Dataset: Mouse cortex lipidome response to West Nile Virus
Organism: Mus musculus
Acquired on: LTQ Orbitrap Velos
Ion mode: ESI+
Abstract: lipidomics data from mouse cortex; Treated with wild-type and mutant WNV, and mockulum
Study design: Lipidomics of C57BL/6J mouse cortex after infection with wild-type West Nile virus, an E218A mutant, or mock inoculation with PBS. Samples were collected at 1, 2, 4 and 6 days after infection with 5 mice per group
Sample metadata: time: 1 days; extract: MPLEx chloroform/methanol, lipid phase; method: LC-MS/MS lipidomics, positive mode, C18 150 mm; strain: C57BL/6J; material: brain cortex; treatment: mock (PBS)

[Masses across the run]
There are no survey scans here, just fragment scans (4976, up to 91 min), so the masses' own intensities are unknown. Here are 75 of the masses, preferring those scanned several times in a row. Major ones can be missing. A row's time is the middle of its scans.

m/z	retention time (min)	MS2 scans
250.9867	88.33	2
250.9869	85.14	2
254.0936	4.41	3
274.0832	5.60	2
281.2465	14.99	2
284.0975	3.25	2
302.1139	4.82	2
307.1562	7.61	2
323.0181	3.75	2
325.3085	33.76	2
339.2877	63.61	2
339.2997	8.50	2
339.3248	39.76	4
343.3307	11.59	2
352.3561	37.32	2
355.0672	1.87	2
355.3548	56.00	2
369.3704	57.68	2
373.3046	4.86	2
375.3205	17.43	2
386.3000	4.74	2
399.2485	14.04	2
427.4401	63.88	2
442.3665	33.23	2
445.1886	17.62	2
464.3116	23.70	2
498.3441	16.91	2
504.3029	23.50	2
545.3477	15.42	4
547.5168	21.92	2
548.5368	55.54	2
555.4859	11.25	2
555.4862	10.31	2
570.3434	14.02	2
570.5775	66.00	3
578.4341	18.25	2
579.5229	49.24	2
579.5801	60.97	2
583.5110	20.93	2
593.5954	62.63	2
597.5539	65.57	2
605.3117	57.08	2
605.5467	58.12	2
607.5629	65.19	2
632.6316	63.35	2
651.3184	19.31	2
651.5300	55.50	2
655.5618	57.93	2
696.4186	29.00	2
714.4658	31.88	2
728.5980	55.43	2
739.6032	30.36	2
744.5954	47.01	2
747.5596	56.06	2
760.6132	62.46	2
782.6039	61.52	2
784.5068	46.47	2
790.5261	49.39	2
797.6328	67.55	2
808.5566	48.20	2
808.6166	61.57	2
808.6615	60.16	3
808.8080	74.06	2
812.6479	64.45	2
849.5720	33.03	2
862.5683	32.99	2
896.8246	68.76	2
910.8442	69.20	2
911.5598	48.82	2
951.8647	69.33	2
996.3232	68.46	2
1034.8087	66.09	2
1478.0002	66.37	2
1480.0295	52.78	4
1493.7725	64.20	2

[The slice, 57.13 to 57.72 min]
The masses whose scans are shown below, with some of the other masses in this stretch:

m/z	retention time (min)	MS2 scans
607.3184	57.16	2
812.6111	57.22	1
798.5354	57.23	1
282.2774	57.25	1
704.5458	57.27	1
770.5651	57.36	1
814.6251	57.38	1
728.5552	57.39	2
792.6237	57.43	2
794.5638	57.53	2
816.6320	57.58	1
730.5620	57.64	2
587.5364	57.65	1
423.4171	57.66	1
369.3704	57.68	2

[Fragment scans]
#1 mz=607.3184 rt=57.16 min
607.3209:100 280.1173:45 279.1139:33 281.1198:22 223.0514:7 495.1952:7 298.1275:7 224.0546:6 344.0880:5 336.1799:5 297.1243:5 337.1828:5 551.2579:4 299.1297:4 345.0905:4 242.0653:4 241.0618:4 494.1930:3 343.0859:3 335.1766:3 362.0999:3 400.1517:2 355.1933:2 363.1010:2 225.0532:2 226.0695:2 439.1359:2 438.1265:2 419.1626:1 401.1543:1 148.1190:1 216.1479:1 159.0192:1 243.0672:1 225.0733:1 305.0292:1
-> Tentative composition C33H51O6P2+. What was isolated is the M+2 isotope of that ion.

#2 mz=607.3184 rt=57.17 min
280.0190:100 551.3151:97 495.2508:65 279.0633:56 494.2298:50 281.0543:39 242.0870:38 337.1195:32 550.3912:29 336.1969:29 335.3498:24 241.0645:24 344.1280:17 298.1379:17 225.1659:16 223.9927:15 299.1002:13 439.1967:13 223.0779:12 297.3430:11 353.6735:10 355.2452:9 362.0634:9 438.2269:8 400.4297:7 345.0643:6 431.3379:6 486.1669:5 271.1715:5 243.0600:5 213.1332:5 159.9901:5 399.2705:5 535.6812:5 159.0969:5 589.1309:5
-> Tentative composition C33H51O6P2+. What was isolated is the M+2 isotope of that ion.

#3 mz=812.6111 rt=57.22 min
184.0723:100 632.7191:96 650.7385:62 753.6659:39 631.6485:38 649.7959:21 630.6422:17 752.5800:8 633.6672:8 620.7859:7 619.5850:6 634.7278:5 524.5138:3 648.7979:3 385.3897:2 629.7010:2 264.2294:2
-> Fragments are those of a phosphatidylcholine. Mass fits PC 38:3, C46H86NO8P, as [M+H]+.
Annotated peaks:
  184.0723 C5H15NO4P+

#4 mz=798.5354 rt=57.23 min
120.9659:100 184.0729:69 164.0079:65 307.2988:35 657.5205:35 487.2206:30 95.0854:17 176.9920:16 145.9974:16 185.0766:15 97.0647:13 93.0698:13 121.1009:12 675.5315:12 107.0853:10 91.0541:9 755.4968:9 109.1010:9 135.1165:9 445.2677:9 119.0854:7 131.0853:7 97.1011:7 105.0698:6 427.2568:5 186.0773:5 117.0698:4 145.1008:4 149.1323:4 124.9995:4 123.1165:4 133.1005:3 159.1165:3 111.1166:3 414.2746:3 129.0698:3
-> Composition C45H78NNaO7P+; not identified further. Likely class: Glycerophospholipids.
Annotated peaks:
  755.4968 C43H73NaO7P+
  657.5205 C43H70NaO3+
  487.2206 C25H37NaO6P+
  445.2677 C21H43NaO6P+
  427.2568 C21H41NaO5P+
  307.2988 C21H39O+
  176.9920 C3H7NaO5P+
  164.0079 C2H8NNaO4P+
  145.9974 C2H6NNaO3P+
  145.1008 C11H13+
  135.1165 C10H15+
  131.0853 C10H11+
  121.1009 C9H13+
  119.0854 C9H11+
  117.0698 C9H9+
  109.1010 C8H13+
  107.0853 C8H11+
  105.0698 C8H9+
  97.1011 C7H13+
  97.0647 C6H9O+
  95.0854 C7H11+
  93.0698 C7H9+
  91.0541 C7H7+

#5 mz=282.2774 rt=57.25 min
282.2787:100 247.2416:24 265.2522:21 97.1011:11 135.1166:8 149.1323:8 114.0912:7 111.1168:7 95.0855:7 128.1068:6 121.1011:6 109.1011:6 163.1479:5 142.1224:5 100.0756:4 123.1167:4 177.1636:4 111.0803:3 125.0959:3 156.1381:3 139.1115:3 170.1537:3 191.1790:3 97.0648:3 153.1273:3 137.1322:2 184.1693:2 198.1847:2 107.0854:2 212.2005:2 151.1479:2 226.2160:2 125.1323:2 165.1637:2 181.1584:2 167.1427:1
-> Tentatively the lipid FA 18:1 amide (C18H35NO, [M+H]+).
Annotated peaks:
  282.2787 C18H36NO+ (precursor)
  265.2522 C18H33O+
  247.2416 C18H31+
  226.2160 C14H28NO+
  212.2005 C13H26NO+
  198.1847 C12H24NO+
  184.1693 C11H22NO+
  181.1584 C12H21O+
  170.1537 C10H20NO+
  167.1427 C11H19O+
  165.1637 C12H21+
  156.1381 C9H18NO+
  153.1273 C10H17O+
  151.1479 C11H19+
  149.1323 C11H17+
  142.1224 C8H16NO+
  139.1115 C9H15O+
  137.1322 C10H17+
  135.1166 C10H15+
  128.1068 C7H14NO+
  125.1323 C9H17+
  125.0959 C8H13O+
  123.1167 C9H15+
  121.1011 C9H13+
  114.0912 C6H12NO+
  111.1168 C8H15+
  111.0803 C7H11O+
  109.1011 C8H13+
  107.0854 C8H11+
  100.0756 C5H10NO+
  97.1011 C7H13+
  97.0648 C6H9O+
  95.0855 C7H11+

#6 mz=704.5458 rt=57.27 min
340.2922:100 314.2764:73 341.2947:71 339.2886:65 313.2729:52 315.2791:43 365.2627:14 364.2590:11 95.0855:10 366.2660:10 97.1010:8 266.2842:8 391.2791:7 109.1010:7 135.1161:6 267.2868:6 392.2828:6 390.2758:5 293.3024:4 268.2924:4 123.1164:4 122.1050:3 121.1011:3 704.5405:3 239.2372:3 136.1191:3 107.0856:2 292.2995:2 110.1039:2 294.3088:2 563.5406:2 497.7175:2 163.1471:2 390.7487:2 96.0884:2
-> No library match. No formula scored well. Low-mass fragments fit 135.1161 C10H15+, 109.1010 C8H13+, 97.1010 C7H13+, 95.0855 C7H11+.

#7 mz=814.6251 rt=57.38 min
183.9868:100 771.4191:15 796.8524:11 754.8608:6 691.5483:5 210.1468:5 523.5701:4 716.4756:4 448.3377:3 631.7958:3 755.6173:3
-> Tentative composition C46H89NO8P+. This scan alone may not settle the call.

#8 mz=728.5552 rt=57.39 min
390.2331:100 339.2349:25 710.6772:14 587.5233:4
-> Ion C41H79NO7P+, likely [M+H]+ of C41H78NO7P; structure open. Likely class: Glycerophospholipids. This scan alone may not settle the call.

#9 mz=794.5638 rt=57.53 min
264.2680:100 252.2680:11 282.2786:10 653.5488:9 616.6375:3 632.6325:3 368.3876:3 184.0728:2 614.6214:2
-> Likely the lipid PE 40:5 (C45H80NO8P, [M+H]+).
Annotated peaks:
  653.5488 C43H73O4+
  282.2786 C18H36NO+
  264.2680 C18H34N+
  252.2680 C17H34N+

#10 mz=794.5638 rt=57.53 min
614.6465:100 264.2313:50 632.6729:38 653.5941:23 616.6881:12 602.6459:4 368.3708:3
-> Tentative composition C45H81NO8P+. This scan alone may not settle the call. Much of the strong signal is not assigned to this ion.

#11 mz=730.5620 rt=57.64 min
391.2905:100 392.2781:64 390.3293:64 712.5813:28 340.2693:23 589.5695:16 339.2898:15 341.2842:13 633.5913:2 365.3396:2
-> Tentative composition C41H79NO7P+. What was isolated is the M+2 isotope of that ion.

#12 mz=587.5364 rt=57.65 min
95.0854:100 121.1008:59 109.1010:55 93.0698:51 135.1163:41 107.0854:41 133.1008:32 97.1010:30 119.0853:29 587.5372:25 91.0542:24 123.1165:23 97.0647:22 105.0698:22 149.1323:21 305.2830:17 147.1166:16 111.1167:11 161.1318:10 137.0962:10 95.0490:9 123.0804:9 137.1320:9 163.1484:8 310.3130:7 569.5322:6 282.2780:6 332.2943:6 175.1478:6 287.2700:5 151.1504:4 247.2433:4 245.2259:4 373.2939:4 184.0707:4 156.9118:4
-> Tentative composition C39H71O3+.
Annotated peaks:
  587.5372 C39H71O3+ (precursor)
  305.2830 C21H37O+
  245.2259 C18H29+
  175.1478 C13H19+
  163.1484 C12H19+
  161.1318 C12H17+
  149.1323 C11H17+
  147.1166 C11H15+
  137.1320 C10H17+
  137.0962 C9H13O+
  135.1163 C10H15+
  133.1008 C10H13+
  123.1165 C9H15+
  123.0804 C8H11O+
  121.1008 C9H13+
  119.0853 C9H11+
  111.1167 C8H15+
  109.1010 C8H13+
  107.0854 C8H11+
  105.0698 C8H9+
  97.1010 C7H13+
  97.0647 C6H9O+
  95.0854 C7H11+
  95.0490 C6H7O+
  93.0698 C7H9+
  91.0542 C7H7+

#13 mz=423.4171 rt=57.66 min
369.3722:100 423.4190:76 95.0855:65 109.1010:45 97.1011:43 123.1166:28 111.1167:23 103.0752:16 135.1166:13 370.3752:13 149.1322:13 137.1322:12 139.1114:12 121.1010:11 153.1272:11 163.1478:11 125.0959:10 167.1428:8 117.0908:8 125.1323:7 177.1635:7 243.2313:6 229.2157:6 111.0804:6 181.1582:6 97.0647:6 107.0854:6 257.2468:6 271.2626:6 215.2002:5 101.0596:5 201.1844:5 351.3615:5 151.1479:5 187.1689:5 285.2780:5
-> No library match. Candidate ion formulas, none certain: C28H55O2+, score 0.79. Under C28H55O2+: peaks explained: 369.3722 C24H49O2+, 351.3615 C24H47O+, 285.2780 C18H37O2+, 271.2626 C17H35O2+, 257.2468 C16H33O2+, 243.2313 C15H31O2+, 229.2157 C14H29O2+, 215.2002 C13H27O2+, 201.1844 C12H25O2+, 187.1689 C11H23O2+, 181.1582 C12H21O+, 177.1635 C13H21+, 167.1428 C11H19O+, 163.1478 C12H19+, 153.1272 C10H17O+, 151.1479 C11H19+, 149.1322 C11H17+, 139.1114 C9H15O+, 137.1322 C10H17+, 135.1166 C10H15+, 125.1323 C9H17+, 125.0959 C8H13O+, 123.1166 C9H15+, 121.1010 C9H13+, 117.0908 C6H13O2+, 111.1167 C8H15+, 111.0804 C7H11O+, 109.1010 C8H13+, 107.0854 C8H11+, 103.0752 C5H11O2+, 101.0596 C5H9O2+, 97.1011 C7H13+, 97.0647 C6H9O+, 95.0855 C7H11+.

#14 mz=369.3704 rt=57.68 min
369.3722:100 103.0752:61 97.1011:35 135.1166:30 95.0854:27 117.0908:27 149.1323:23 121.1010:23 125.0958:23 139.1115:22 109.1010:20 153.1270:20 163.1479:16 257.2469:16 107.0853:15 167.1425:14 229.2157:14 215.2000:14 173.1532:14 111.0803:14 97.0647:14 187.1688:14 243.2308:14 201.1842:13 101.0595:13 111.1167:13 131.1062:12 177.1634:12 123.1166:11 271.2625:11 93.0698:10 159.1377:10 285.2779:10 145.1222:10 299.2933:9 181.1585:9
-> Tentative composition C24H49O2+. Likely class: Fatty Acyls.
Annotated peaks:
  369.3722 C24H49O2+ (precursor)
  299.2933 C19H39O2+
  285.2779 C18H37O2+
  271.2625 C17H35O2+
  257.2469 C16H33O2+
  243.2308 C15H31O2+
  229.2157 C14H29O2+
  215.2000 C13H27O2+
  201.1842 C12H25O2+
  187.1688 C11H23O2+
  181.1585 C12H21O+
  177.1634 C13H21+
  173.1532 C10H21O2+
  167.1425 C11H19O+
  163.1479 C12H19+
  159.1377 C9H19O2+
  153.1270 C10H17O+
  149.1323 C11H17+
  145.1222 C8H17O2+
  139.1115 C9H15O+
  135.1166 C10H15+
  131.1062 C7H15O2+
  125.0958 C8H13O+
  123.1166 C9H15+
  121.1010 C9H13+
  117.0908 C6H13O2+
  111.1167 C8H15+
  111.0803 C7H11O+
  109.1010 C8H13+
  107.0853 C8H11+
  103.0752 C5H11O2+
  101.0595 C5H9O2+
  97.1011 C7H13+
  97.0647 C6H9O+
  95.0854 C7H11+
  93.0698 C7H9+

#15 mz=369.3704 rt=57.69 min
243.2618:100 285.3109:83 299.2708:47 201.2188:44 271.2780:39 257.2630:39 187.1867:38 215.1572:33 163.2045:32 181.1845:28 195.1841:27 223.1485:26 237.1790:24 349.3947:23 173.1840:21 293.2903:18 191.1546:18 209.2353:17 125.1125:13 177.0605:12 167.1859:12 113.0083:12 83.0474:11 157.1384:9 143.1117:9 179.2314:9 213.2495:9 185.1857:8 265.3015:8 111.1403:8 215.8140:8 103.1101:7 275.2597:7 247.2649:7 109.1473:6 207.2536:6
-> Tentative composition C24H49O2+. Much of the strong signal is not assigned to this ion.

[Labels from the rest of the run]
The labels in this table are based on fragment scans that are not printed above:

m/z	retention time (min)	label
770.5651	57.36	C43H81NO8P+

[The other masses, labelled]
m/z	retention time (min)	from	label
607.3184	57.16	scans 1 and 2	perhaps an isotope peak of C33H51O6P2+
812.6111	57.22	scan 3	PC 38:3, C46H86NO8P [M+H]+
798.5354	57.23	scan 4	C45H78NNaO7P+
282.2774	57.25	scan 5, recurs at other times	tentatively FA 18:1 amide, C18H35NO [M+H]+, usually a lab contaminant (perhaps background, or a peak's tail)
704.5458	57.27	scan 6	unassigned
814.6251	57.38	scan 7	tentatively C46H89NO8P+
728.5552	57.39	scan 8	probably C41H78NO7P [M+H]+
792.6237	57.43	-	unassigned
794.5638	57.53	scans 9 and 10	likely PE 40:5, C45H80NO8P [M+H]+
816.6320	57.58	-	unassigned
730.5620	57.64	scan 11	perhaps an isotope peak of C41H79NO7P+
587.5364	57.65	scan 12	tentatively C39H71O3+
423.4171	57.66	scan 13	unassigned
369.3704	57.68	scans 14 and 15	tentatively C24H49O2+